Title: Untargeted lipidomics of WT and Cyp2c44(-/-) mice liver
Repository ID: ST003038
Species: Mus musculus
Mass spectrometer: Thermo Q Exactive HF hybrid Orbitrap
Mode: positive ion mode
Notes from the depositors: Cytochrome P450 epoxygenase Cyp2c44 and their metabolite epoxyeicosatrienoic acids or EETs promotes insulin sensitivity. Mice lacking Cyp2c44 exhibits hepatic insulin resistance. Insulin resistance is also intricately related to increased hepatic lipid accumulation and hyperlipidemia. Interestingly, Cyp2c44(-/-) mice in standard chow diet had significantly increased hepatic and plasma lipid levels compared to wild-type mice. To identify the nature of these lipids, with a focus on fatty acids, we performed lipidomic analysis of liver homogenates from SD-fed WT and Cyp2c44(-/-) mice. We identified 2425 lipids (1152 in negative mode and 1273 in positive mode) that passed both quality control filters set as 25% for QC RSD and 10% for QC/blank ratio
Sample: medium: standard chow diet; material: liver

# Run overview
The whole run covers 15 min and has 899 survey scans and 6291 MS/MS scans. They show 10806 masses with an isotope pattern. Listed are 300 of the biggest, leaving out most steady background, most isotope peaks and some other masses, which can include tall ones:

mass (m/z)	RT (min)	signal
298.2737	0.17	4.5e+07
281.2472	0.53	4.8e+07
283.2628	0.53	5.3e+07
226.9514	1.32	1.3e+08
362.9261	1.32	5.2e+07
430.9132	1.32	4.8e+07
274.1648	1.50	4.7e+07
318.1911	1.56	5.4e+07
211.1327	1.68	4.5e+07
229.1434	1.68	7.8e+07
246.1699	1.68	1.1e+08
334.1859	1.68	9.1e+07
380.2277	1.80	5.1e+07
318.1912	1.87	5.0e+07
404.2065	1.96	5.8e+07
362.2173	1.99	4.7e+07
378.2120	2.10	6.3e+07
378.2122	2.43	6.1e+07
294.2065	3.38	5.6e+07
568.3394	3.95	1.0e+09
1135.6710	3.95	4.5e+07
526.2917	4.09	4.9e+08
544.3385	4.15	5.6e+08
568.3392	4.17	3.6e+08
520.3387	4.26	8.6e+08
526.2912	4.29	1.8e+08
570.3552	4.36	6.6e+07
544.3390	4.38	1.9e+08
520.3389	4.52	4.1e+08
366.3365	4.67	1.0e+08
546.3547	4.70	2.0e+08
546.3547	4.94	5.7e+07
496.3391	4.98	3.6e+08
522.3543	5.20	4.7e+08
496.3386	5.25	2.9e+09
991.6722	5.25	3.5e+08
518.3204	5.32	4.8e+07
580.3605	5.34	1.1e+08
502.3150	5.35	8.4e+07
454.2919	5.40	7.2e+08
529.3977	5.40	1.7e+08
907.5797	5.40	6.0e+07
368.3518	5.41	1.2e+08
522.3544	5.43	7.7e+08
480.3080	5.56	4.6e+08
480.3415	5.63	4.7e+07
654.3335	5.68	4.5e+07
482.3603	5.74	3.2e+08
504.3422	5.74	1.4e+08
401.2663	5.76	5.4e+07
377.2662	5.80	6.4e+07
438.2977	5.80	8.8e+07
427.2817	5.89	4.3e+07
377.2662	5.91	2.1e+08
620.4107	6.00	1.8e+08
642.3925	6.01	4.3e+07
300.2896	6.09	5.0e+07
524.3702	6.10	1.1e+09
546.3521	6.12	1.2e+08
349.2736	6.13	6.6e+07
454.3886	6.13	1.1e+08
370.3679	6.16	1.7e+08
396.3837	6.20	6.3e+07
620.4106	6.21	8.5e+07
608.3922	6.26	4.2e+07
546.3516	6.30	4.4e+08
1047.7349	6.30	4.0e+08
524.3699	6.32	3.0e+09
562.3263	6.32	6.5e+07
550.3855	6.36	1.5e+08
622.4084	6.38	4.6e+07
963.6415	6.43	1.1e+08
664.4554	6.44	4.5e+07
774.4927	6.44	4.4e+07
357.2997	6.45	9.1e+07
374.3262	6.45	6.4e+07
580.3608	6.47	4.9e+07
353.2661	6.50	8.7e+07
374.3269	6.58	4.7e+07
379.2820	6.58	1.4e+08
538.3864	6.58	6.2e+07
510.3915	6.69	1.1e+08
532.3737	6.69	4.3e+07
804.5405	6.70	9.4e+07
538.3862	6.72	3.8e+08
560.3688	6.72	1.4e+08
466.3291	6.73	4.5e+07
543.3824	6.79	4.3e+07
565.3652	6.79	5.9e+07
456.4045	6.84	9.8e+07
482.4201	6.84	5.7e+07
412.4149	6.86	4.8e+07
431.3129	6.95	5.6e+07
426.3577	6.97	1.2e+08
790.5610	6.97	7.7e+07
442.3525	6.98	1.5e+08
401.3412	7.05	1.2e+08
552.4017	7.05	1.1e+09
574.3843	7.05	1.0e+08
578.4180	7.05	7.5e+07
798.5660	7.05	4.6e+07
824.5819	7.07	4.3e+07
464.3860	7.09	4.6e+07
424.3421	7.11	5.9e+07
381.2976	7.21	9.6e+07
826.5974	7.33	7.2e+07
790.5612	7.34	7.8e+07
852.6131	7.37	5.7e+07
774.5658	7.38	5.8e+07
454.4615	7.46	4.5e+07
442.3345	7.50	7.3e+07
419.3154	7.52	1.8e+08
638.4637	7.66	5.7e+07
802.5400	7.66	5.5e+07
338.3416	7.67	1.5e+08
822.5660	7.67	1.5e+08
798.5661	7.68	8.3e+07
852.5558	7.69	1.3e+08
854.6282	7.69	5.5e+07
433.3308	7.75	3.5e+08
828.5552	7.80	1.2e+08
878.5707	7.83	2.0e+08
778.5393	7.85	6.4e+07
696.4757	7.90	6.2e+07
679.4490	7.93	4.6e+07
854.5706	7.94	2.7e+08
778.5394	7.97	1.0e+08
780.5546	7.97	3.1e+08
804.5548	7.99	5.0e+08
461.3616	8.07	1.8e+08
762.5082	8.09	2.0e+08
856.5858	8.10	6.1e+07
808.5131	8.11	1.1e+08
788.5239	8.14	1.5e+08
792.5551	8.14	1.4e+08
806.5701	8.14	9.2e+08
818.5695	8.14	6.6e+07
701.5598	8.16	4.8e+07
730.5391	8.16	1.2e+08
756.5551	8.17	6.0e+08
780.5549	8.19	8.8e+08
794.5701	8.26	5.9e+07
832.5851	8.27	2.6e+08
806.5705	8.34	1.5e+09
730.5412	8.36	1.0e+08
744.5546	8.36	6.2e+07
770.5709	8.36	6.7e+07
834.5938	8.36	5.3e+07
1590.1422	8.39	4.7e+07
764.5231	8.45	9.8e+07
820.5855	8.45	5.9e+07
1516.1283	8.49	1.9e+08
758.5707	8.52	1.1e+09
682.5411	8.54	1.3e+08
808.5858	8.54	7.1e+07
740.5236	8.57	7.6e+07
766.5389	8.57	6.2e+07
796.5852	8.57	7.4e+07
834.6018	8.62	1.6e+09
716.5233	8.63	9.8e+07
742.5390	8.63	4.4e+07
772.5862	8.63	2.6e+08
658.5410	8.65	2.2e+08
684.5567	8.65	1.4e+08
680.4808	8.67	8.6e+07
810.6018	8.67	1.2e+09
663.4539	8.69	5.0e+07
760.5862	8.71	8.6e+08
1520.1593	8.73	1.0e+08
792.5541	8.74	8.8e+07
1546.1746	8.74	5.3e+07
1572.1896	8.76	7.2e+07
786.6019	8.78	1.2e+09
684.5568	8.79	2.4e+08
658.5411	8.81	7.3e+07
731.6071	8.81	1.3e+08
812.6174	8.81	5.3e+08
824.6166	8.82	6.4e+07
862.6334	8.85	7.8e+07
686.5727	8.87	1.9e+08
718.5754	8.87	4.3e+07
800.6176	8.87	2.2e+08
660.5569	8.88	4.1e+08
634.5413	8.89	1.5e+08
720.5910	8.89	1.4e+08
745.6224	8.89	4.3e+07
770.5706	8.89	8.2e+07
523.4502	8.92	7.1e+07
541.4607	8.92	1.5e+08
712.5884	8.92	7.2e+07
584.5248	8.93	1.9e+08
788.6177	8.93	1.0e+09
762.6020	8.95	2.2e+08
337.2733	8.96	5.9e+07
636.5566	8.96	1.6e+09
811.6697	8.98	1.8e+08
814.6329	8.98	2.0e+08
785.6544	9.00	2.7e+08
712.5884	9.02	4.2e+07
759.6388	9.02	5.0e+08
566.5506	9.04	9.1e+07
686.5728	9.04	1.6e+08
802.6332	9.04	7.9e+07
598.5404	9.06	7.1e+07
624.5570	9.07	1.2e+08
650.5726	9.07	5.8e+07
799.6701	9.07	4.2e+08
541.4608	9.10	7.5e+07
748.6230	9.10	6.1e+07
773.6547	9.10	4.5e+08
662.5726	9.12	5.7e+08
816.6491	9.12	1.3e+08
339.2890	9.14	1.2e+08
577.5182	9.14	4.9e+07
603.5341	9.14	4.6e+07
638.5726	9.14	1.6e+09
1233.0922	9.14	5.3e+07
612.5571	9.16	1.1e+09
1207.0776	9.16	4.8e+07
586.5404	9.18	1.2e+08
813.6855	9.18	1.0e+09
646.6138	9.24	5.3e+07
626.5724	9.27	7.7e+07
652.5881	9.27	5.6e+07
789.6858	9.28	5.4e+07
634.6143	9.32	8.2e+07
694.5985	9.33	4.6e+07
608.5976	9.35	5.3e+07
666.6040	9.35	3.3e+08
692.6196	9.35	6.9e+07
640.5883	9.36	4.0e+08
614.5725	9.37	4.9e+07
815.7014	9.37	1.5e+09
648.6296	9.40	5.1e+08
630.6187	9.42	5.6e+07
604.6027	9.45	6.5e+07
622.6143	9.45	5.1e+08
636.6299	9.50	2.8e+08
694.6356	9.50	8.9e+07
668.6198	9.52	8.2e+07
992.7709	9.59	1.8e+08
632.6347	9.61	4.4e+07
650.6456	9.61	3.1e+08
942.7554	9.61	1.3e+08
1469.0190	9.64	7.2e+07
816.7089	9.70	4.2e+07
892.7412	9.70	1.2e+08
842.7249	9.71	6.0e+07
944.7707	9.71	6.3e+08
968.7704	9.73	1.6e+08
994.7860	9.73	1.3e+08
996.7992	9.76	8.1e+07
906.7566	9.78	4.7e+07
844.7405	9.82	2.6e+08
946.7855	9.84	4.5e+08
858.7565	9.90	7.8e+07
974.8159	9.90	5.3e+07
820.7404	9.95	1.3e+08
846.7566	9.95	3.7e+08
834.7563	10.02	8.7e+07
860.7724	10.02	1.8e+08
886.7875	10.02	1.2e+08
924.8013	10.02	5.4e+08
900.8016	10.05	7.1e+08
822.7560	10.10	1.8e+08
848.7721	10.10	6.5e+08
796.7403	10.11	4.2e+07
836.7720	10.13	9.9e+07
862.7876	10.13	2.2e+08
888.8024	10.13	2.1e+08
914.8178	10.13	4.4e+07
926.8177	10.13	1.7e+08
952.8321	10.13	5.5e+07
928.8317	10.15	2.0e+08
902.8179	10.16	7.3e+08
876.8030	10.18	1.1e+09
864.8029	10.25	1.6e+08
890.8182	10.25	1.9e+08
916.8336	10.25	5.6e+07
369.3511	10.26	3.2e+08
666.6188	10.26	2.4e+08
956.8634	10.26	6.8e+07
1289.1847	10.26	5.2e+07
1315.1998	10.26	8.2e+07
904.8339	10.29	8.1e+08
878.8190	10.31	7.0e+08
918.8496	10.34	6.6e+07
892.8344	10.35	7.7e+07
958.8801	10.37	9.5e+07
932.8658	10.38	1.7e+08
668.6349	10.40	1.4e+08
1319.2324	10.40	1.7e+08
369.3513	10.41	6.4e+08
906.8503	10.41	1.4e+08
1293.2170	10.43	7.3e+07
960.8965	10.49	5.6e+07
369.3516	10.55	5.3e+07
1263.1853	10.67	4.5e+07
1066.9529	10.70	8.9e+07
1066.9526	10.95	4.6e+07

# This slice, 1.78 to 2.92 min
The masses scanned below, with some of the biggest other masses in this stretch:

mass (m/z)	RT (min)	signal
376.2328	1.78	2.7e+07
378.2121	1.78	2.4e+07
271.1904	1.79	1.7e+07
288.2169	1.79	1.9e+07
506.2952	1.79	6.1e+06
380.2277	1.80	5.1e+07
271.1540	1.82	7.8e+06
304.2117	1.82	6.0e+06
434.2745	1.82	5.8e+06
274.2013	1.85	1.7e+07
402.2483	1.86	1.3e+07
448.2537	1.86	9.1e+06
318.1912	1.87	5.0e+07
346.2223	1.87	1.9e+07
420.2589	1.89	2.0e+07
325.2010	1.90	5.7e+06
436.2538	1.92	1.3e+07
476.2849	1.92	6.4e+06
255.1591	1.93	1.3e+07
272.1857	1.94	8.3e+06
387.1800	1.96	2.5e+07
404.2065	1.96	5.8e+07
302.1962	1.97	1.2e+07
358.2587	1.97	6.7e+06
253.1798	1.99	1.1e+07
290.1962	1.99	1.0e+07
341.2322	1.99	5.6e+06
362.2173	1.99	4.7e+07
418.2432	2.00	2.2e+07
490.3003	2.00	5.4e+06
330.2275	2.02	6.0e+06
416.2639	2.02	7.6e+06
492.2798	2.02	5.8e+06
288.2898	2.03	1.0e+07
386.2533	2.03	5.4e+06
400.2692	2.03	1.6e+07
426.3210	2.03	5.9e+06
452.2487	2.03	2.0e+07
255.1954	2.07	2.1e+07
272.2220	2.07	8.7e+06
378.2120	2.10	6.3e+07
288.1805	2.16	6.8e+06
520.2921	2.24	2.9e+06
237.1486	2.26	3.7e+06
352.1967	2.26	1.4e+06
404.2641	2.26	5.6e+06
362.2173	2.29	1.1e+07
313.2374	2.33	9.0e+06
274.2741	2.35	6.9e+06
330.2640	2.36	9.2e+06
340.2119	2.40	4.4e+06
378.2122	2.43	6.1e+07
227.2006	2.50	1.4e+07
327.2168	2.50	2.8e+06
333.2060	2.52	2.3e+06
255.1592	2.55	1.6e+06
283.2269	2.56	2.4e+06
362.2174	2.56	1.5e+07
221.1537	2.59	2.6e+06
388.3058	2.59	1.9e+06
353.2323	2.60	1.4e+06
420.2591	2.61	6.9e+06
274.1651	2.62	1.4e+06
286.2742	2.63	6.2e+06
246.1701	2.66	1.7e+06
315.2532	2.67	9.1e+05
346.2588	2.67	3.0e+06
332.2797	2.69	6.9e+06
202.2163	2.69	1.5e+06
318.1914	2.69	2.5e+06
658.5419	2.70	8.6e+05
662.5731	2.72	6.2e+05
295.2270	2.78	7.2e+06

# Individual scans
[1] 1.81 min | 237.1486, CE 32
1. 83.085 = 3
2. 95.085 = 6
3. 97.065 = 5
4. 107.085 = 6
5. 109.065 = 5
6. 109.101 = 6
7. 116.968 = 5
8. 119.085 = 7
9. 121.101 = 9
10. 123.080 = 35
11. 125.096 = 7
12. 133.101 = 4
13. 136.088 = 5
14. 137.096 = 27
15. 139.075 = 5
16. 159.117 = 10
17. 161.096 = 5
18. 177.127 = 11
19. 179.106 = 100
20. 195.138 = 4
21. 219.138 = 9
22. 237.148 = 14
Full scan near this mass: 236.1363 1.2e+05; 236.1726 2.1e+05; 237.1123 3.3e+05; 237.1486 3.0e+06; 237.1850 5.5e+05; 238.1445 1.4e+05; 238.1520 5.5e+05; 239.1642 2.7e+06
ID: The ion is C14H21O3+. (p = 1.00).
Peaks: m/z 95.085 C7H11+; m/z 97.065 C6H9O+; m/z 107.085 C8H11+; m/z 109.065 C7H9O+; m/z 109.101 C8H13+; m/z 119.085 C9H11+; m/z 125.096 C8H13O+; m/z 133.101 C10H13+; m/z 137.096 C9H13O+; m/z 139.075 C8H11O2+ loss of C6H10O; m/z 159.117 C12H15+ loss of C2H6O3; m/z 161.096 C11H13O+ loss of C3H8O2; m/z 177.127 C12H17O+ loss of C2H4O2; m/z 179.106 C11H15O2+ loss of C3H6O; m/z 195.138 C12H19O2+ loss of C2H2O; m/z 219.138 C14H19O2+ loss of H2O; m/z 237.148 C14H21O3+ precursor

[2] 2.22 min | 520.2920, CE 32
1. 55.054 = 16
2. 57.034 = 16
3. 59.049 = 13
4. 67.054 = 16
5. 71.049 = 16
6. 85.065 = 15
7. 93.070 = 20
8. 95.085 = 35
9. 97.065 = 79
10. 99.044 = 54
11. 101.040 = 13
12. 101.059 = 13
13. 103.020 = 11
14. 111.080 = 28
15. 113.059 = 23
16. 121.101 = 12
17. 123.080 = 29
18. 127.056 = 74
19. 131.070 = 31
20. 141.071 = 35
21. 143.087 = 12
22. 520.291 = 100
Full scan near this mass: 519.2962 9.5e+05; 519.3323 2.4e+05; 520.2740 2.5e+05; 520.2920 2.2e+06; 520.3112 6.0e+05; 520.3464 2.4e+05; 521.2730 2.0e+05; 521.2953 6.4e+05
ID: By mass alone: 95.085 C7H11+, 93.070 C7H9+, 67.054 C5H7+, 59.049 C3H7O+, 57.034 C3H5O+, 55.054 C4H7+.

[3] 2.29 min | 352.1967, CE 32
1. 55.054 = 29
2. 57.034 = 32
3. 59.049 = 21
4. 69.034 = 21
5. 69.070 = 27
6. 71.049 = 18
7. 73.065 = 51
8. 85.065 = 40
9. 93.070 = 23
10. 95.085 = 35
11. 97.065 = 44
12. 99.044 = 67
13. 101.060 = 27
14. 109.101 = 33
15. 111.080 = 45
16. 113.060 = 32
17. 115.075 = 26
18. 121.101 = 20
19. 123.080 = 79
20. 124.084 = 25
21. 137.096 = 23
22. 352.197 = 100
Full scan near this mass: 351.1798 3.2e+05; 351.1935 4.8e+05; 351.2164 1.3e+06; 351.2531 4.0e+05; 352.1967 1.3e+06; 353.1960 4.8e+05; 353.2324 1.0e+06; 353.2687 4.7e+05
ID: Tentative composition C15H30NO8+. Another ion of the same compound would help confirm this. (p = 0.89).
Peaks: m/z 55.054 C4H7+; m/z 57.034 C3H5O+; m/z 59.049 C3H7O+; m/z 69.034 C4H5O+; m/z 69.070 C5H9+; m/z 71.049 C4H7O+; m/z 73.065 C4H9O+; m/z 85.065 C5H9O+; m/z 93.070 C7H9+; m/z 95.085 C7H11+; m/z 97.065 C6H9O+; m/z 99.044 C5H7O2+; m/z 101.060 C5H9O2+; m/z 109.101 C8H13+; m/z 111.080 C7H11O+; m/z 113.060 C6H9O2+; m/z 115.075 C6H11O2+; m/z 137.096 C9H13O+; m/z 352.197 C15H30NO8+ precursor

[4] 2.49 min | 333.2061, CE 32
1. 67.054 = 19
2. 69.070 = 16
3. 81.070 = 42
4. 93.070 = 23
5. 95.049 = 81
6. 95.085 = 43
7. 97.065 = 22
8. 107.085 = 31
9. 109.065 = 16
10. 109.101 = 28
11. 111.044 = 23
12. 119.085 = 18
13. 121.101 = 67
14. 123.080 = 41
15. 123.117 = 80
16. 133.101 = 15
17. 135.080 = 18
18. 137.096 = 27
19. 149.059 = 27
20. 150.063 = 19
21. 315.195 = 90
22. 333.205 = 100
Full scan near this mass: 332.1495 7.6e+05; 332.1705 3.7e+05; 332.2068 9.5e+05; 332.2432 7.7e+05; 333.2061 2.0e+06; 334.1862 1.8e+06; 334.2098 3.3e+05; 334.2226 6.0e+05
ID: Tentative composition C18H30NaO4+. Another ion of the same compound would help confirm this. (p = 0.86).
Peaks: m/z 67.054 C5H7+; m/z 69.070 C5H9+; m/z 81.070 C6H9+; m/z 93.070 C7H9+; m/z 95.049 C6H7O+; m/z 95.085 C7H11+; m/z 97.065 C6H9O+; m/z 107.085 C8H11+; m/z 109.065 C7H9O+; m/z 109.101 C8H13+; m/z 111.044 C6H7O2+; m/z 119.085 C9H11+; m/z 133.101 C10H13+; m/z 135.080 C9H11O+; m/z 137.096 C9H13O+; m/z 149.059 C9H9O2+; m/z 333.205 C18H30NaO4+ precursor

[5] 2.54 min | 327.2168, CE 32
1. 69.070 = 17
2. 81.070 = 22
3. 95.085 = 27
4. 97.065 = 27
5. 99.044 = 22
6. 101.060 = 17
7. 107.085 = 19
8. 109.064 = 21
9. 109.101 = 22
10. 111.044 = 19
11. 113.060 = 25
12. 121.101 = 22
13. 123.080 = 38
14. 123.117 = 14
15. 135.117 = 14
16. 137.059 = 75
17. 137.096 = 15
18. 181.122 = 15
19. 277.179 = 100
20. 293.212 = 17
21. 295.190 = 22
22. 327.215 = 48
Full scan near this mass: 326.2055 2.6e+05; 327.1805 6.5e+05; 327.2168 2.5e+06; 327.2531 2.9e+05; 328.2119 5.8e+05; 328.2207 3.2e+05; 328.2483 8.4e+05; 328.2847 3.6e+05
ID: Tentative composition C18H31O5+. (p = 0.87).
Peaks: m/z 69.070 C5H9+; m/z 81.070 C6H9+; m/z 95.085 C7H11+; m/z 97.065 C6H9O+; m/z 99.044 C5H7O2+; m/z 101.060 C5H9O2+; m/z 107.085 C8H11+; m/z 109.064 C7H9O+; m/z 109.101 C8H13+; m/z 111.044 C6H7O2+; m/z 113.060 C6H9O2+; m/z 135.117 C10H15+; m/z 137.059 C8H9O2+; m/z 137.096 C9H13O+; m/z 181.122 C11H17O2+; m/z 277.179 C17H25O3+; m/z 295.190 C17H27O4+ loss of CH4O; m/z 327.215 C18H31O5+ precursor

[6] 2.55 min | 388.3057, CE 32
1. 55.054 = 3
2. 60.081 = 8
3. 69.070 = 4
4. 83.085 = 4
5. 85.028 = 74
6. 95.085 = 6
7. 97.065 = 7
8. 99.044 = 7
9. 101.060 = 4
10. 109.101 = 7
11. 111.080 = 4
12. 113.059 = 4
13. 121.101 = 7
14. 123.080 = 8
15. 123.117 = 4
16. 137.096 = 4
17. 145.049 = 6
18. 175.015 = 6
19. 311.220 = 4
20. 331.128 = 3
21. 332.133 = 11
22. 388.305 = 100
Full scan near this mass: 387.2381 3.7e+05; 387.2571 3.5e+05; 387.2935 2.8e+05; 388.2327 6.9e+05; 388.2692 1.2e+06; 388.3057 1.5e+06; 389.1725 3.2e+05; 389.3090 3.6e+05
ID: Tentatively the lipid CAR 14:0;O (C21H41NO5, [M+H]+). (p = 0.55) The spectrum may be mixed.
Peaks: m/z 55.054 C4H7+; m/z 60.081 C3H10N+; m/z 69.070 C5H9+; m/z 83.085 C6H11+; m/z 85.028 C4H5O2+; m/z 95.085 C7H11+; m/z 97.065 C6H9O+; m/z 99.044 C5H7O2+; m/z 101.060 C5H9O2+; m/z 109.101 C8H13+; m/z 111.080 C7H11O+; m/z 113.059 C6H9O2+; m/z 137.096 C9H13O+; m/z 145.049 C6H9O4+; m/z 311.220 C18H31O4+; m/z 388.305 C21H42NO5+ precursor

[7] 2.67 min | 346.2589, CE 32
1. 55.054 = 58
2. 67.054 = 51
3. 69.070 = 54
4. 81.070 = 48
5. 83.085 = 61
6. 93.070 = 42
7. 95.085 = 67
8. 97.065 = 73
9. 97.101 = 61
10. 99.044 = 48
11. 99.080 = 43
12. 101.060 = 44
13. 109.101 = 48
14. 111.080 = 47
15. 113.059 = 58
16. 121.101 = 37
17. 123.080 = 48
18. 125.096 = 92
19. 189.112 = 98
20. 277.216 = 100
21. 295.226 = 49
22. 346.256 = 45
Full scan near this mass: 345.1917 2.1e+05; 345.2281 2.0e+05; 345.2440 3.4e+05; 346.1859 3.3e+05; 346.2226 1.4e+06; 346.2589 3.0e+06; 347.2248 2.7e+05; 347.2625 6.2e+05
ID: The ion is C18H36NO5+. (p = 0.91).
Peaks: m/z 55.054 C4H7+; m/z 67.054 C5H7+; m/z 69.070 C5H9+; m/z 81.070 C6H9+; m/z 83.085 C6H11+; m/z 93.070 C7H9+; m/z 95.085 C7H11+; m/z 97.065 C6H9O+; m/z 97.101 C7H13+; m/z 99.044 C5H7O2+; m/z 99.080 C6H11O+; m/z 101.060 C5H9O2+; m/z 109.101 C8H13+; m/z 111.080 C7H11O+; m/z 113.059 C6H9O2+; m/z 125.096 C8H13O+; m/z 189.112 C9H17O4+; m/z 346.256 C18H36NO5+ precursor

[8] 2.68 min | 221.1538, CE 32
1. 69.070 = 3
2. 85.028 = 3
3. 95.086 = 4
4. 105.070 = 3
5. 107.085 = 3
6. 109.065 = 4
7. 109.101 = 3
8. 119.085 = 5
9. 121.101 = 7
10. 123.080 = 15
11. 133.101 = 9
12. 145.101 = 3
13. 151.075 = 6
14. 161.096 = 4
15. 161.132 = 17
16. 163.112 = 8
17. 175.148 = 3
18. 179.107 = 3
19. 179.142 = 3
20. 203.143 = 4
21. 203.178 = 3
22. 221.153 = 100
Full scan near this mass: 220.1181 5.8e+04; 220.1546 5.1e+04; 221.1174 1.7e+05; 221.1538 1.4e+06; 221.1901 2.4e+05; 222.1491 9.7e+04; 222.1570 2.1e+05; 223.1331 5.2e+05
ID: The ion is C14H21O2+. (p = 1.00).
Peaks: m/z 69.070 C5H9+; m/z 85.028 C4H5O2+; m/z 95.086 C7H11+; m/z 105.070 C8H9+; m/z 107.085 C8H11+; m/z 109.065 C7H9O+; m/z 109.101 C8H13+; m/z 119.085 C9H11+; m/z 133.101 C10H13+ loss of C4H8O2; m/z 145.101 C11H13+ loss of C3H8O2; m/z 151.075 C9H11O2+ loss of C5H10; m/z 161.096 C11H13O+ loss of C3H8O; m/z 161.132 C12H17+ loss of C2H4O2; m/z 163.112 C11H15O+ loss of C3H6O; m/z 175.148 C13H19+ loss of CH2O2; m/z 179.107 C11H15O2+ loss of C3H6; m/z 179.142 C12H19O+ loss of C2H2O; m/z 203.143 C14H19O+ loss of H2O; m/z 221.153 C14H21O2+ precursor

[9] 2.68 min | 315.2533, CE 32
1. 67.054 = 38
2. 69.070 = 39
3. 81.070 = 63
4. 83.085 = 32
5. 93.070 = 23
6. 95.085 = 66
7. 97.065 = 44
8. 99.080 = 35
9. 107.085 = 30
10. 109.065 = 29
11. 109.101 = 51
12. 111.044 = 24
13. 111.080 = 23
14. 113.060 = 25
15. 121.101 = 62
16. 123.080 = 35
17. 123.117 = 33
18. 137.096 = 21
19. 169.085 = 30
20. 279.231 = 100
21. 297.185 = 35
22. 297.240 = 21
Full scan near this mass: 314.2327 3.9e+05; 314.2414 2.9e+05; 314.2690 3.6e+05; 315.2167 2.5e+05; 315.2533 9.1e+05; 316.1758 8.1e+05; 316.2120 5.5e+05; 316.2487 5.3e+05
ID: Tentative composition C18H35O4+. The call may need more than this one scan. (p = 0.83).
Peaks: m/z 67.054 C5H7+; m/z 69.070 C5H9+; m/z 81.070 C6H9+; m/z 83.085 C6H11+; m/z 93.070 C7H9+; m/z 95.085 C7H11+; m/z 97.065 C6H9O+; m/z 99.080 C6H11O+; m/z 107.085 C8H11+; m/z 109.065 C7H9O+; m/z 109.101 C8H13+; m/z 111.044 C6H7O2+; m/z 111.080 C7H11O+; m/z 113.060 C6H9O2+; m/z 137.096 C9H13O+; m/z 169.085 C9H13O3+; m/z 279.231 C18H31O2+ loss of 2 H2O

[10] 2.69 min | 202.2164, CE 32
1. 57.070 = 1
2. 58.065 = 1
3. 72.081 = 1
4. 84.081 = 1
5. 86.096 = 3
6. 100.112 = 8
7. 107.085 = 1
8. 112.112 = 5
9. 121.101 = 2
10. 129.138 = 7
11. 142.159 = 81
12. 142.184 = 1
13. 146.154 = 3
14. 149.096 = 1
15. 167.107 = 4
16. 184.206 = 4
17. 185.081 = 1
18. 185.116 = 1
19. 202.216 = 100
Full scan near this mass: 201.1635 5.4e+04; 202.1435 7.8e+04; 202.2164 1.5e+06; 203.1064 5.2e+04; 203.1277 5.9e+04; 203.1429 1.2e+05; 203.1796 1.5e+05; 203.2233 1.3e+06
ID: C12H28NO+; most likely C12H27NO as [M+H]+. No structure assigned. (p = 0.97). Class: Organonitrogen compounds.
Structure candidates for C12H27NO [M+H]+, most likely first: 4-(dibutylamino)butan-2-ol, CCCCN(CCCC)CCC(C)O (in silico) 0.16; other 0.84
Peaks: m/z 100.112 C6H14N+; m/z 142.159 C9H20N+ loss of C3H8O; m/z 184.206 C12H26N+ loss of H2O; m/z 202.216 C12H28NO+ precursor

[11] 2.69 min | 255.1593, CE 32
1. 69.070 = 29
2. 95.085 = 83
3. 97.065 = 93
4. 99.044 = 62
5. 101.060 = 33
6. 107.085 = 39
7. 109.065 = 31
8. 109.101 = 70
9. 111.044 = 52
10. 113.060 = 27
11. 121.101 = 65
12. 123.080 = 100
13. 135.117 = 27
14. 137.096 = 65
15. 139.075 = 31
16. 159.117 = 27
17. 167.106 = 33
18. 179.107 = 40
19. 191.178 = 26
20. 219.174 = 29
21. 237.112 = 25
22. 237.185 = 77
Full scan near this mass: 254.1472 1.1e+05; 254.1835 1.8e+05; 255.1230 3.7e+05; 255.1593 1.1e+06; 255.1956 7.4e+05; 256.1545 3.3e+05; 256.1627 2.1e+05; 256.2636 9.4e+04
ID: The ion is C14H23O4+. (p = 0.97).
Peaks: m/z 69.070 C5H9+; m/z 95.085 C7H11+; m/z 97.065 C6H9O+; m/z 99.044 C5H7O2+; m/z 101.060 C5H9O2+; m/z 107.085 C8H11+; m/z 109.065 C7H9O+; m/z 109.101 C8H13+; m/z 111.044 C6H7O2+; m/z 113.060 C6H9O2+; m/z 135.117 C10H15+; m/z 137.096 C9H13O+; m/z 139.075 C8H11O2+; m/z 159.117 C12H15+; m/z 167.106 C10H15O2+ loss of C4H8O2; m/z 179.107 C11H15O2+ loss of C3H8O2

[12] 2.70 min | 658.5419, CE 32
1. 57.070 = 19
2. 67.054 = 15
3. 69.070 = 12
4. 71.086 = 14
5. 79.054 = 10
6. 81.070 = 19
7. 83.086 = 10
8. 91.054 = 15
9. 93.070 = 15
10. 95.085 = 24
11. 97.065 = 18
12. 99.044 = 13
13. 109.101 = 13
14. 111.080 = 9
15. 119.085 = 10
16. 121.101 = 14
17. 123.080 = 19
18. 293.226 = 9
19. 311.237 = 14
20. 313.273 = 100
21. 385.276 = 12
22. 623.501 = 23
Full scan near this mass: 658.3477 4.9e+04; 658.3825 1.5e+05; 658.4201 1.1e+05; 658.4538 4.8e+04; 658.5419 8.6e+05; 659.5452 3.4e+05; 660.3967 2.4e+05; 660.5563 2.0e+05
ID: Level 3: DG 16:0_22:6 | C41H68O5 | [M+NH4]+. Chain lengths come from the fragments; sn-positions and double-bond positions are open.
Peaks: m/z 57.070 C4H9+; m/z 67.054 C5H7+; m/z 69.070 C5H9+; m/z 71.086 C5H11+; m/z 79.054 C6H7+; m/z 81.070 C6H9+; m/z 83.086 C6H11+; m/z 91.054 C7H7+; m/z 93.070 C7H9+; m/z 95.085 C7H11+; m/z 97.065 C6H9O+; m/z 99.044 C5H7O2+; m/z 109.101 C8H13+; m/z 111.080 C7H11O+; m/z 119.085 C9H11+; m/z 293.226 C22H29+; m/z 311.237 C22H31O+; m/z 313.273 C19H37O3+; m/z 623.501 C41H67O4+ loss of H2O + NH3

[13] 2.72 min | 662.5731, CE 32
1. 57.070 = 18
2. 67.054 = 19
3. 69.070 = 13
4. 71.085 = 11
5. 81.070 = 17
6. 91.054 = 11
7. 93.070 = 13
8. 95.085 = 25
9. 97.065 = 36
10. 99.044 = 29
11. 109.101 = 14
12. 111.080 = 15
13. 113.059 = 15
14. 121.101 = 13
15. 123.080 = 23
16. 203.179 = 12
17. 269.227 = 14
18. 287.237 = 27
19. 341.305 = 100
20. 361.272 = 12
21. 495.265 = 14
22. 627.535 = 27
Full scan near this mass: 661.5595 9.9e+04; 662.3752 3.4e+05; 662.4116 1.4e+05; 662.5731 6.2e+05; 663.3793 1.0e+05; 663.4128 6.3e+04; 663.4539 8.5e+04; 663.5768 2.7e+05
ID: Lipid: DG 18:0_20:4 (C41H72O5, [M+NH4]+).
Peaks: m/z 57.070 C4H9+; m/z 67.054 C5H7+; m/z 69.070 C5H9+; m/z 71.085 C5H11+; m/z 81.070 C6H9+; m/z 91.054 C7H7+; m/z 93.070 C7H9+; m/z 95.085 C7H11+; m/z 97.065 C6H9O+; m/z 99.044 C5H7O2+; m/z 109.101 C8H13+; m/z 111.080 C7H11O+; m/z 113.059 C6H9O2+; m/z 203.179 C15H23+; m/z 269.227 C20H29+; m/z 287.237 C20H31O+; m/z 341.305 C21H41O3+; m/z 361.272 C23H37O3+; m/z 627.535 C41H71O4+ loss of H2O + NH3

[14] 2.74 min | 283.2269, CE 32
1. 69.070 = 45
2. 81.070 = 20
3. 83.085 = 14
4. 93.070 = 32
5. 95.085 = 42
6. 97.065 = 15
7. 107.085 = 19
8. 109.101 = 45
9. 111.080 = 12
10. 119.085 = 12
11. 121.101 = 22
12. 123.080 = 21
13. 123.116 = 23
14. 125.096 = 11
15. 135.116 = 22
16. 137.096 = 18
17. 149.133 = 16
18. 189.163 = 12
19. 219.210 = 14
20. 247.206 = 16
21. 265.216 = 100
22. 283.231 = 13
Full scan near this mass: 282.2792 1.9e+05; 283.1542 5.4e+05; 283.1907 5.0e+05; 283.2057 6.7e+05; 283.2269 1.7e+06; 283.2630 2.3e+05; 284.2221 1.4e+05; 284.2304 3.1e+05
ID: The ion is C17H31O3+. (p = 0.99).
Peaks: m/z 69.070 C5H9+; m/z 81.070 C6H9+; m/z 83.085 C6H11+; m/z 93.070 C7H9+; m/z 95.085 C7H11+; m/z 97.065 C6H9O+; m/z 107.085 C8H11+; m/z 109.101 C8H13+; m/z 111.080 C7H11O+; m/z 119.085 C9H11+; m/z 125.096 C8H13O+; m/z 135.116 C10H15+; m/z 137.096 C9H13O+; m/z 149.133 C11H17+; m/z 189.163 C14H21+; m/z 219.210 C16H27+ loss of CH2O2 + H2O; m/z 247.206 C17H27O+ loss of 2 H2O; m/z 265.216 C17H29O2+ loss of H2O

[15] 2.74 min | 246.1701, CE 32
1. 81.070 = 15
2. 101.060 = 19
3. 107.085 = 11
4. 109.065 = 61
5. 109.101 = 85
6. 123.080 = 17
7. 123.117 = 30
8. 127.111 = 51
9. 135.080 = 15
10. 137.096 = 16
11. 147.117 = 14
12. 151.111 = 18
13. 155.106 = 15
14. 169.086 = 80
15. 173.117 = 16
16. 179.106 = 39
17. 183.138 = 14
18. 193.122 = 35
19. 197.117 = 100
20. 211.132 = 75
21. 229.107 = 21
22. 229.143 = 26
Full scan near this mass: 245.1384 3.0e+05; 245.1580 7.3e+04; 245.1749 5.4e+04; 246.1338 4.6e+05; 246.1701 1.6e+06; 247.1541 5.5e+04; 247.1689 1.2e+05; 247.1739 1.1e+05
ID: The ion is C12H24NO4+. (p = 1.00).
Peaks: m/z 81.070 C6H9+; m/z 101.060 C5H9O2+; m/z 107.085 C8H11+; m/z 109.065 C7H9O+; m/z 109.101 C8H13+; m/z 127.111 C8H15O+; m/z 135.080 C9H11O+; m/z 137.096 C9H13O+; m/z 147.117 C11H15+; m/z 151.111 C10H15O+; m/z 155.106 C9H15O2+ loss of C3H9NO2; m/z 169.086 C9H13O3+; m/z 173.117 C9H17O3+ loss of C3H7NO; m/z 179.106 C11H15O2+; m/z 183.138 C11H19O2+ loss of CH5NO2; m/z 193.122 C12H17O2+ loss of 2 H2O + NH3; m/z 197.117 C11H17O3+; m/z 211.132 C12H19O3+ loss of H2O + NH3; m/z 229.143 C12H21O4+ loss of NH3

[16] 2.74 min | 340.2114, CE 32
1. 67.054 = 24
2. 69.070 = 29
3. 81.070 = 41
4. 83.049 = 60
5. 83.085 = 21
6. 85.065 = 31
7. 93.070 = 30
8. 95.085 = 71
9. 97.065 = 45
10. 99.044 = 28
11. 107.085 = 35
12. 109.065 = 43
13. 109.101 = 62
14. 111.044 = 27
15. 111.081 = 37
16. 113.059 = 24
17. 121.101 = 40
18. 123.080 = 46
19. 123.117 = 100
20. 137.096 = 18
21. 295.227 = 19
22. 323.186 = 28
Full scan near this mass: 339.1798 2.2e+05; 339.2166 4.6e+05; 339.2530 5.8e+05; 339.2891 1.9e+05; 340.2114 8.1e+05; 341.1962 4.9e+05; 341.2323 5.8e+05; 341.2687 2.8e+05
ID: The ion is C18H30NO5+. (p = 0.94).
Peaks: m/z 67.054 C5H7+; m/z 69.070 C5H9+; m/z 81.070 C6H9+; m/z 83.049 C5H7O+; m/z 83.085 C6H11+; m/z 85.065 C5H9O+; m/z 93.070 C7H9+; m/z 95.085 C7H11+; m/z 97.065 C6H9O+; m/z 99.044 C5H7O2+; m/z 107.085 C8H11+; m/z 109.065 C7H9O+; m/z 109.101 C8H13+; m/z 111.044 C6H7O2+; m/z 111.081 C7H11O+; m/z 113.059 C6H9O2+; m/z 137.096 C9H13O+; m/z 323.186 C18H27O5+ loss of NH3

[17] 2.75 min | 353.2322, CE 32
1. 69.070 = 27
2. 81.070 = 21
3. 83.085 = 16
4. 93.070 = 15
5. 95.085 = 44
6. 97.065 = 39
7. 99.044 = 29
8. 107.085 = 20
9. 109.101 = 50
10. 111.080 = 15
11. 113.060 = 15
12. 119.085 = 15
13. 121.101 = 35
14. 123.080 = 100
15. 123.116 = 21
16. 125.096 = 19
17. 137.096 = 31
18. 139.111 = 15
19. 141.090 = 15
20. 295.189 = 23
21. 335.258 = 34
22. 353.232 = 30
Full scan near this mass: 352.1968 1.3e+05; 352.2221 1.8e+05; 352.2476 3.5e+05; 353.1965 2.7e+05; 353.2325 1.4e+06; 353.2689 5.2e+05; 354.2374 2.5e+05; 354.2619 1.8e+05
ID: The ion is C20H33O5+. (p = 1.00).
Peaks: m/z 69.070 C5H9+; m/z 81.070 C6H9+; m/z 83.085 C6H11+; m/z 93.070 C7H9+; m/z 95.085 C7H11+; m/z 97.065 C6H9O+; m/z 99.044 C5H7O2+; m/z 107.085 C8H11+; m/z 109.101 C8H13+; m/z 111.080 C7H11O+; m/z 113.060 C6H9O2+; m/z 119.085 C9H11+; m/z 125.096 C8H13O+; m/z 137.096 C9H13O+; m/z 139.111 C9H15O+; m/z 141.090 C8H13O2+; m/z 295.189 C17H27O4+ loss of C3H6O; m/z 353.232 C20H33O5+ precursor

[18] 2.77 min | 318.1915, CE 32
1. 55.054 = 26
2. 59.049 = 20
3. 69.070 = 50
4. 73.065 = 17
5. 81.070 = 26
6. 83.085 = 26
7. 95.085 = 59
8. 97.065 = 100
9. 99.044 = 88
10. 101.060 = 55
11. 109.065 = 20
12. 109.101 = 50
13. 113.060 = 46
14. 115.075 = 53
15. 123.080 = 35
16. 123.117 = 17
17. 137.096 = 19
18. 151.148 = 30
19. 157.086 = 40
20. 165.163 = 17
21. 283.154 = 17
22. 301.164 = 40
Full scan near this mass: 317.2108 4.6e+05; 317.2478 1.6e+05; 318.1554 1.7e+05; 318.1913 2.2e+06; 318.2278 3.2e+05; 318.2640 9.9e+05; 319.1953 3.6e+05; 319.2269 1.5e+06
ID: The ion is C15H28NO6+. (p = 0.98).
Peaks: m/z 55.054 C4H7+; m/z 59.049 C3H7O+; m/z 69.070 C5H9+; m/z 73.065 C4H9O+; m/z 81.070 C6H9+; m/z 83.085 C6H11+; m/z 95.085 C7H11+; m/z 97.065 C6H9O+; m/z 99.044 C5H7O2+; m/z 101.060 C5H9O2+; m/z 109.065 C7H9O+; m/z 109.101 C8H13+; m/z 113.060 C6H9O2+; m/z 115.075 C6H11O2+; m/z 137.096 C9H13O+; m/z 151.148 C11H19+; m/z 157.086 C8H13O3+; m/z 165.163 C12H21+; m/z 283.154 C15H23O5+ loss of H2O + NH3; m/z 301.164 C15H25O6+ loss of NH3

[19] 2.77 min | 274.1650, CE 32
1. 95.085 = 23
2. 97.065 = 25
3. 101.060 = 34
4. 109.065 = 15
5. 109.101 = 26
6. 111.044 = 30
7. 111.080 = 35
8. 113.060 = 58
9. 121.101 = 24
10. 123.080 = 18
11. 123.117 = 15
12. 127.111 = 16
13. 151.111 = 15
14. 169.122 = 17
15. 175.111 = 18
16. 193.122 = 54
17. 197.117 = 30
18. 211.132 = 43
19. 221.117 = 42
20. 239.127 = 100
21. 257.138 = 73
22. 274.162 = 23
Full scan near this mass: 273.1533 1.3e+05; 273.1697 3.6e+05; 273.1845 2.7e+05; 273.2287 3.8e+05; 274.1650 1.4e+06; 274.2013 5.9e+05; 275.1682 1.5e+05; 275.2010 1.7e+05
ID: The ion is C13H24NO5+. (p = 0.99).
Peaks: m/z 95.085 C7H11+; m/z 97.065 C6H9O+; m/z 101.060 C5H9O2+; m/z 109.065 C7H9O+; m/z 109.101 C8H13+; m/z 111.044 C6H7O2+; m/z 111.080 C7H11O+; m/z 113.060 C6H9O2+; m/z 127.111 C8H15O+; m/z 151.111 C10H15O+; m/z 169.122 C10H17O2+; m/z 175.111 C12H15O+; m/z 193.122 C12H17O2+; m/z 197.117 C11H17O3+ loss of C2H7NO2; m/z 211.132 C12H19O3+ loss of CH5NO2; m/z 221.117 C13H17O3+ loss of 2 H2O + NH3; m/z 239.127 C13H19O4+ loss of H2O + NH3; m/z 257.138 C13H21O5+ loss of NH3; m/z 274.162 C13H24NO5+ precursor

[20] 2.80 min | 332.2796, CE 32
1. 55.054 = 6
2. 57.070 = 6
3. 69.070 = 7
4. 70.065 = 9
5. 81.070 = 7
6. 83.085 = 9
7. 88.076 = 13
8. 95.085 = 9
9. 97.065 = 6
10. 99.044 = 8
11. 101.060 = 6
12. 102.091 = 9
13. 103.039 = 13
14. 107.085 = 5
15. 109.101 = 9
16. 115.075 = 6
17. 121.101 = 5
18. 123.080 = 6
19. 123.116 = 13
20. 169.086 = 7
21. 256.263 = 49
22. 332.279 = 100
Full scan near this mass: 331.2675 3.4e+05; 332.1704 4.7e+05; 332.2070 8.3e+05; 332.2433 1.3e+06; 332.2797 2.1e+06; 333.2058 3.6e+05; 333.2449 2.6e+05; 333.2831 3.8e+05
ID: The ion is C18H38NO4+. (p = 0.92).
Peaks: m/z 55.054 C4H7+; m/z 57.070 C4H9+; m/z 69.070 C5H9+; m/z 81.070 C6H9+; m/z 83.085 C6H11+; m/z 95.085 C7H11+; m/z 97.065 C6H9O+; m/z 99.044 C5H7O2+; m/z 101.060 C5H9O2+; m/z 103.039 C4H7O3+; m/z 107.085 C8H11+; m/z 109.101 C8H13+; m/z 115.075 C6H11O2+; m/z 169.086 C9H13O3+; m/z 256.263 C16H34NO+ loss of C2H4O3; m/z 332.279 C18H38NO4+ precursor

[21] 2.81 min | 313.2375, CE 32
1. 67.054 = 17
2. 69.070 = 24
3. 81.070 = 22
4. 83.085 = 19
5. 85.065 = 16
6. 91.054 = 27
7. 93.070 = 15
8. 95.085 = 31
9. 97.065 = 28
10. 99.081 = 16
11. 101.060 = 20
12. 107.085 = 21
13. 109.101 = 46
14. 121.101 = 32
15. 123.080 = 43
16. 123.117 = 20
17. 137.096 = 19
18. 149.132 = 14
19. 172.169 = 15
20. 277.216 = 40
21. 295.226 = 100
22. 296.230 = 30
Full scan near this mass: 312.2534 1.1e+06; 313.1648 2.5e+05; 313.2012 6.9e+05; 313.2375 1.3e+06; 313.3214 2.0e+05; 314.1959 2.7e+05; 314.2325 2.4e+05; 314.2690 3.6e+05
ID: C18H33O4+; most likely C18H32O4 as [M+H]+. No structure assigned. (p = 0.85) The spectrum may be mixed.
Peaks: m/z 67.054 C5H7+; m/z 69.070 C5H9+; m/z 81.070 C6H9+; m/z 83.085 C6H11+; m/z 85.065 C5H9O+; m/z 91.054 C7H7+; m/z 93.070 C7H9+; m/z 95.085 C7H11+; m/z 97.065 C6H9O+; m/z 99.081 C6H11O+; m/z 101.060 C5H9O2+; m/z 107.085 C8H11+; m/z 109.101 C8H13+; m/z 137.096 C9H13O+; m/z 149.132 C11H17+; m/z 277.216 C18H29O2+ loss of 2 H2O; m/z 295.226 C18H31O3+ loss of H2O

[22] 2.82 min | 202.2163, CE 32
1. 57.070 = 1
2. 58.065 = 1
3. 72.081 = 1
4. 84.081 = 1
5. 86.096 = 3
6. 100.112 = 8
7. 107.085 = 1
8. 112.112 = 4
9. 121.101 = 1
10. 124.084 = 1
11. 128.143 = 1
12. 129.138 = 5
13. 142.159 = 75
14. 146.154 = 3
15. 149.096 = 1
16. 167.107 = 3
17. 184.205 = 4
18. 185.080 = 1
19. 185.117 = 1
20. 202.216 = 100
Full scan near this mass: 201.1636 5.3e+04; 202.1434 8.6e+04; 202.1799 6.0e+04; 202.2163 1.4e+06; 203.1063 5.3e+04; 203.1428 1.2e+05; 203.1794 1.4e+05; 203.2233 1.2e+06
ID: C12H28NO+; most likely C12H27NO as [M+H]+. No structure assigned. (p = 0.97). Class: Organonitrogen compounds.
Structure candidates for C12H27NO [M+H]+, most likely first: 4-(dibutylamino)butan-2-ol, CCCCN(CCCC)CCC(C)O (in silico) 0.16; other 0.84
Peaks: m/z 86.096 C5H12N+; m/z 100.112 C6H14N+; m/z 142.159 C9H20N+ loss of C3H8O; m/z 146.154 C8H20NO+ loss of C4H8; m/z 184.205 C12H26N+ loss of H2O; m/z 202.216 C12H28NO+ precursor

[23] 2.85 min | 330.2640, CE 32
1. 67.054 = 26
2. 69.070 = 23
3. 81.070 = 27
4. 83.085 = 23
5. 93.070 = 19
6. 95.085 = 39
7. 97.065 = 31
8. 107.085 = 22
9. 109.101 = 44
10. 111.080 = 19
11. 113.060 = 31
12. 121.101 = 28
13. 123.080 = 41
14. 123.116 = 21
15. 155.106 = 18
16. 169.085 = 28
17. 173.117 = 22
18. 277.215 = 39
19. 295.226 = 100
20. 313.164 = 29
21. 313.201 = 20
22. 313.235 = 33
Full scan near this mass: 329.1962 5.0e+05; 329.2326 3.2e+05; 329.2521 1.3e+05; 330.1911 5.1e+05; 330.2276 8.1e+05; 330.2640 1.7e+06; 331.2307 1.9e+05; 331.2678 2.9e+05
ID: Appears at about the same time as scan 21, and the two masses fit one molecule, C18H32O4, as [M+H]+ there and [M+NH4]+ here. That would make the ion C18H36NO4+.
Peaks: m/z 67.054 C5H7+; m/z 69.070 C5H9+; m/z 81.070 C6H9+; m/z 83.085 C6H11+; m/z 93.070 C7H9+; m/z 95.085 C7H11+; m/z 97.065 C6H9O+; m/z 107.085 C8H11+; m/z 109.101 C8H13+; m/z 111.080 C7H11O+; m/z 113.060 C6H9O2+; m/z 155.106 C9H15O2+; m/z 169.085 C9H13O3+; m/z 173.117 C9H17O3+; m/z 277.215 C18H29O2+ loss of 2 H2O + NH3; m/z 295.226 C18H31O3+ loss of H2O + NH3; m/z 313.235 C18H33O4+ loss of NH3

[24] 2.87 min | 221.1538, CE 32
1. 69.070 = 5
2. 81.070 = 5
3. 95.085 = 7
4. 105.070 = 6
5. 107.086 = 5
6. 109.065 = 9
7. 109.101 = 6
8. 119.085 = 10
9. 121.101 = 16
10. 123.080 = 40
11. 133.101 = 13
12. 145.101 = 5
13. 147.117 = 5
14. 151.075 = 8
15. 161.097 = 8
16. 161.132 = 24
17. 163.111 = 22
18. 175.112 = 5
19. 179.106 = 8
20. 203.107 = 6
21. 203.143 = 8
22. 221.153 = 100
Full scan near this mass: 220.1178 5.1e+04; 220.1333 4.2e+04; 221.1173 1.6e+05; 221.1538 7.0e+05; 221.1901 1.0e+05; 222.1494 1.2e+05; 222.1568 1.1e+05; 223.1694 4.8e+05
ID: The ion is C14H21O2+. (p = 1.00).
Peaks: m/z 69.070 C5H9+; m/z 81.070 C6H9+; m/z 95.085 C7H11+; m/z 105.070 C8H9+; m/z 107.086 C8H11+; m/z 109.065 C7H9O+; m/z 109.101 C8H13+; m/z 119.085 C9H11+; m/z 133.101 C10H13+ loss of C4H8O2; m/z 145.101 C11H13+ loss of C3H8O2; m/z 147.117 C11H15+ loss of C3H6O2; m/z 151.075 C9H11O2+ loss of C5H10; m/z 161.097 C11H13O+ loss of C3H8O; m/z 161.132 C12H17+ loss of C2H4O2; m/z 163.111 C11H15O+ loss of C3H6O; m/z 175.112 C12H15O+ loss of C2H6O; m/z 179.106 C11H15O2+ loss of C3H6; m/z 203.143 C14H19O+ loss of H2O; m/z 221.153 C14H21O2+ precursor

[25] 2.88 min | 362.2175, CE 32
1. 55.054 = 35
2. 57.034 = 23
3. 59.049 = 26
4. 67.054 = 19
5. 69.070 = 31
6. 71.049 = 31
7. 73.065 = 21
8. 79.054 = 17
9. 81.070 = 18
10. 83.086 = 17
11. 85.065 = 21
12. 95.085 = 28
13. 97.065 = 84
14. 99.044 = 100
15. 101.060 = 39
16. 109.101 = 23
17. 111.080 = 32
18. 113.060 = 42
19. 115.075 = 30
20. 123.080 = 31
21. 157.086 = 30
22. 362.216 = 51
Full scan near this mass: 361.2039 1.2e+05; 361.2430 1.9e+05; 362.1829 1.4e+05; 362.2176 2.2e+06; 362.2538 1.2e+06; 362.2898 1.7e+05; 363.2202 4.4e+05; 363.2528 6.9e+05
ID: Tentative composition C17H32NO7+. (p = 0.55).
Structure candidates for C17H28O7 [M+NH4]+, most likely first: Monic acid A, CC(=CC(=O)O)CC1OCC(CC2OC2C(C)C(C)O)C(O)C1O 0.22; other 0.78
Peaks: m/z 55.054 C4H7+; m/z 57.034 C3H5O+; m/z 59.049 C3H7O+; m/z 67.054 C5H7+; m/z 69.070 C5H9+; m/z 71.049 C4H7O+; m/z 73.065 C4H9O+; m/z 79.054 C6H7+; m/z 81.070 C6H9+; m/z 83.086 C6H11+; m/z 85.065 C5H9O+; m/z 95.085 C7H11+; m/z 97.065 C6H9O+; m/z 99.044 C5H7O2+; m/z 101.060 C5H9O2+; m/z 109.101 C8H13+; m/z 111.080 C7H11O+; m/z 113.060 C6H9O2+; m/z 115.075 C6H11O2+; m/z 157.086 C8H13O3+; m/z 362.216 C17H32NO7+ precursor

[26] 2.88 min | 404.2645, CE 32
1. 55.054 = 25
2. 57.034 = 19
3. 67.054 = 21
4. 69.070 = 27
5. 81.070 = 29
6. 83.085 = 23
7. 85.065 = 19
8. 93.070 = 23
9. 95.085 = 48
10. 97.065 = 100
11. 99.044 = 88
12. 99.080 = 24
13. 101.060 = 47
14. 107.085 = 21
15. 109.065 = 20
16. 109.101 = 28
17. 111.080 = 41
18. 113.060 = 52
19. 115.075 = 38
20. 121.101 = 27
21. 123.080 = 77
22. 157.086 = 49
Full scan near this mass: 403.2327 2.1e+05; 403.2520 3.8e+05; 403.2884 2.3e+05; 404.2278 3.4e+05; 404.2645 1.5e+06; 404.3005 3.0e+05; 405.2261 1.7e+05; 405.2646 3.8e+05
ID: C20H38NO7+; most likely C20H34O7 as [M+NH4]+. No structure assigned. (p = 0.96).
Peaks: m/z 55.054 C4H7+; m/z 57.034 C3H5O+; m/z 67.054 C5H7+; m/z 69.070 C5H9+; m/z 81.070 C6H9+; m/z 83.085 C6H11+; m/z 85.065 C5H9O+; m/z 93.070 C7H9+; m/z 95.085 C7H11+; m/z 97.065 C6H9O+; m/z 99.044 C5H7O2+; m/z 99.080 C6H11O+; m/z 101.060 C5H9O2+; m/z 107.085 C8H11+; m/z 109.065 C7H9O+; m/z 109.101 C8H13+; m/z 111.080 C7H11O+; m/z 113.060 C6H9O2+; m/z 115.075 C6H11O2+; m/z 157.086 C8H13O3+

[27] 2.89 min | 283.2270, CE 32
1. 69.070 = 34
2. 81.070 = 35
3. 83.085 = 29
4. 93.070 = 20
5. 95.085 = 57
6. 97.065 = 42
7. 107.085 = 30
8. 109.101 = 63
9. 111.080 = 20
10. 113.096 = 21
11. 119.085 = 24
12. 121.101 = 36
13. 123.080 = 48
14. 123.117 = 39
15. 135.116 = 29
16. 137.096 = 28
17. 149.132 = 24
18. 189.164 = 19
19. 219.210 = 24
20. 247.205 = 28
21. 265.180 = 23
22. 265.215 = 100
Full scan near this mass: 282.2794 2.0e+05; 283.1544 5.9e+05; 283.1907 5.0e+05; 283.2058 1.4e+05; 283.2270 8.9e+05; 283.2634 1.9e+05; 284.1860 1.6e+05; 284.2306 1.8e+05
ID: The ion is C17H31O3+. (p = 0.99).
Peaks: m/z 69.070 C5H9+; m/z 81.070 C6H9+; m/z 83.085 C6H11+; m/z 93.070 C7H9+; m/z 95.085 C7H11+; m/z 97.065 C6H9O+; m/z 107.085 C8H11+; m/z 109.101 C8H13+; m/z 111.080 C7H11O+; m/z 113.096 C7H13O+; m/z 119.085 C9H11+; m/z 135.116 C10H15+; m/z 137.096 C9H13O+; m/z 149.132 C11H17+; m/z 189.164 C14H21+; m/z 219.210 C16H27+ loss of CH2O2 + H2O; m/z 247.205 C17H27O+ loss of 2 H2O; m/z 265.215 C17H29O2+ loss of H2O

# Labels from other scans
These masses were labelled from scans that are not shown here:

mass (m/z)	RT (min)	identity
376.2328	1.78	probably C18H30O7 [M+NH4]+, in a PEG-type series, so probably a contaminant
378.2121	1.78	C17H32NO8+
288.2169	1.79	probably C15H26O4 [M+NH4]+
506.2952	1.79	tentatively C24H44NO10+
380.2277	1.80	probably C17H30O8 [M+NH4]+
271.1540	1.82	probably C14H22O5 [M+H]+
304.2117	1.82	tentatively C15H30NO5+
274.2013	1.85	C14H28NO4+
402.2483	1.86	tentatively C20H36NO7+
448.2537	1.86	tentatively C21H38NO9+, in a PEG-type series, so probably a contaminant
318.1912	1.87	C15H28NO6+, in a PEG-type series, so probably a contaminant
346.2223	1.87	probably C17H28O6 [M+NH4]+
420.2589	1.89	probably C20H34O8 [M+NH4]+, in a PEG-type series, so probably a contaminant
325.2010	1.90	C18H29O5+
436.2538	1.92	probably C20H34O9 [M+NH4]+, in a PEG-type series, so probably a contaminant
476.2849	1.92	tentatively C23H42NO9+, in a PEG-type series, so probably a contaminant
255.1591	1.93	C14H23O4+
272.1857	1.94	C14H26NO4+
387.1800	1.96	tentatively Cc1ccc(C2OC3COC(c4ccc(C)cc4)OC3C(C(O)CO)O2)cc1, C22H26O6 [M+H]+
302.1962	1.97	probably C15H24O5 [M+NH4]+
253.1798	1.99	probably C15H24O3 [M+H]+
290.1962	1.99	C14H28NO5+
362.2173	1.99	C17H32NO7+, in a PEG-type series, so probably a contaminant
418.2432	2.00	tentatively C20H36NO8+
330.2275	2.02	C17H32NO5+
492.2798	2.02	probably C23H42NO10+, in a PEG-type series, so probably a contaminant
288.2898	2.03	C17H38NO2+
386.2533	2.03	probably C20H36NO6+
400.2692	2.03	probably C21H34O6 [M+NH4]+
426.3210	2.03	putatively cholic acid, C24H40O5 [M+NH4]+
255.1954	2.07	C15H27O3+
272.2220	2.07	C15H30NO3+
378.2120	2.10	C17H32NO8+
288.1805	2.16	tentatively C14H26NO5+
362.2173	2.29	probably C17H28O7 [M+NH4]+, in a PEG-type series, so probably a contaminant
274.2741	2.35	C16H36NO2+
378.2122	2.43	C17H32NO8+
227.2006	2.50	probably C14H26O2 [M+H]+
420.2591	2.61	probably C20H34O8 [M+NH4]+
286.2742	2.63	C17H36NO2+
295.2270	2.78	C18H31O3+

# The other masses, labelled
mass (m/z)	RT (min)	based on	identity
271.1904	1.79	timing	probably [M+H]+ of the molecule that gives 288.2169 (C15H26O4)
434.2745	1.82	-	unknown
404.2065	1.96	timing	probably [M+NH4]+ of the molecule that gives 387.1800 (C22H26O6)
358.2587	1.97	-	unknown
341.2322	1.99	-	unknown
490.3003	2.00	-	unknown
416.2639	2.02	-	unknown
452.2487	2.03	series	probably a PEG-type polymer or detergent, one of a series with steps of C2H4O
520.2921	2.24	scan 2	unknown
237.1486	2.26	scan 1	C14H21O3+
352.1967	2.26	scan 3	tentatively C15H30NO8+
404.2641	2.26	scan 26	probably C20H34O7 [M+NH4]+
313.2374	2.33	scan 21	probably C18H32O4 [M+H]+ (the spectrum may be mixed)
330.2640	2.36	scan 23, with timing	probably [M+NH4]+ of the molecule that gives 313.2374 (C18H32O4)
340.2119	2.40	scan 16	C18H30NO5+
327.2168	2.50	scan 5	tentatively C18H31O5+
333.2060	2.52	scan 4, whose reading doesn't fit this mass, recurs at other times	unknown (perhaps background, or a peak's tail)
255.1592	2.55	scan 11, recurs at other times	C14H23O4+ (perhaps background, or a peak's tail)
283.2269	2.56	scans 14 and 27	C17H31O3+
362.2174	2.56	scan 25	tentatively C17H32NO7+
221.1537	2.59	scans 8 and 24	C14H21O2+
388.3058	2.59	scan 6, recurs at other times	tentatively CAR 14:0;O, C21H41NO5 [M+H]+ (the spectrum may be mixed) (perhaps background, or a peak's tail)
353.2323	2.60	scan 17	C20H33O5+
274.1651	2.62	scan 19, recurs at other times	C13H24NO5+ (perhaps background, or a peak's tail)
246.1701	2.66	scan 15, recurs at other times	C12H24NO4+ (perhaps background, or a peak's tail)
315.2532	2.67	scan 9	tentatively C18H35O4+
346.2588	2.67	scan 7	C18H36NO5+
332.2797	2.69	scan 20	C18H38NO4+
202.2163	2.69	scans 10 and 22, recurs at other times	probably C12H27NO [M+H]+ (perhaps background, or a peak's tail)
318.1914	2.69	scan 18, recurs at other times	C15H28NO6+ (perhaps background, or a peak's tail)
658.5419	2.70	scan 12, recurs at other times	DG 16:0_22:6, C41H68O5 [M+NH4]+ (perhaps background, or a peak's tail)
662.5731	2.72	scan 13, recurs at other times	DG 18:0_20:4, C41H72O5 [M+NH4]+ (perhaps background, or a peak's tail)

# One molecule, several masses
- At 1.79 min, 2 masses probably come from one molecule, C15H26O4: 288.2169 [M+NH4]+ and 271.1904 [M+H]+.
- At 1.96 min, 2 masses probably come from one molecule, tentatively Cc1ccc(C2OC3COC(c4ccc(C)cc4)OC3C(C(O)CO)O2)cc1 (C22H26O6): 387.1800 [M+H]+ and 404.2065 [M+NH4]+.
- At 2.33 min, 2 masses probably come from one molecule, C18H32O4: 313.2374 [M+H]+ and 330.2640 [M+NH4]+.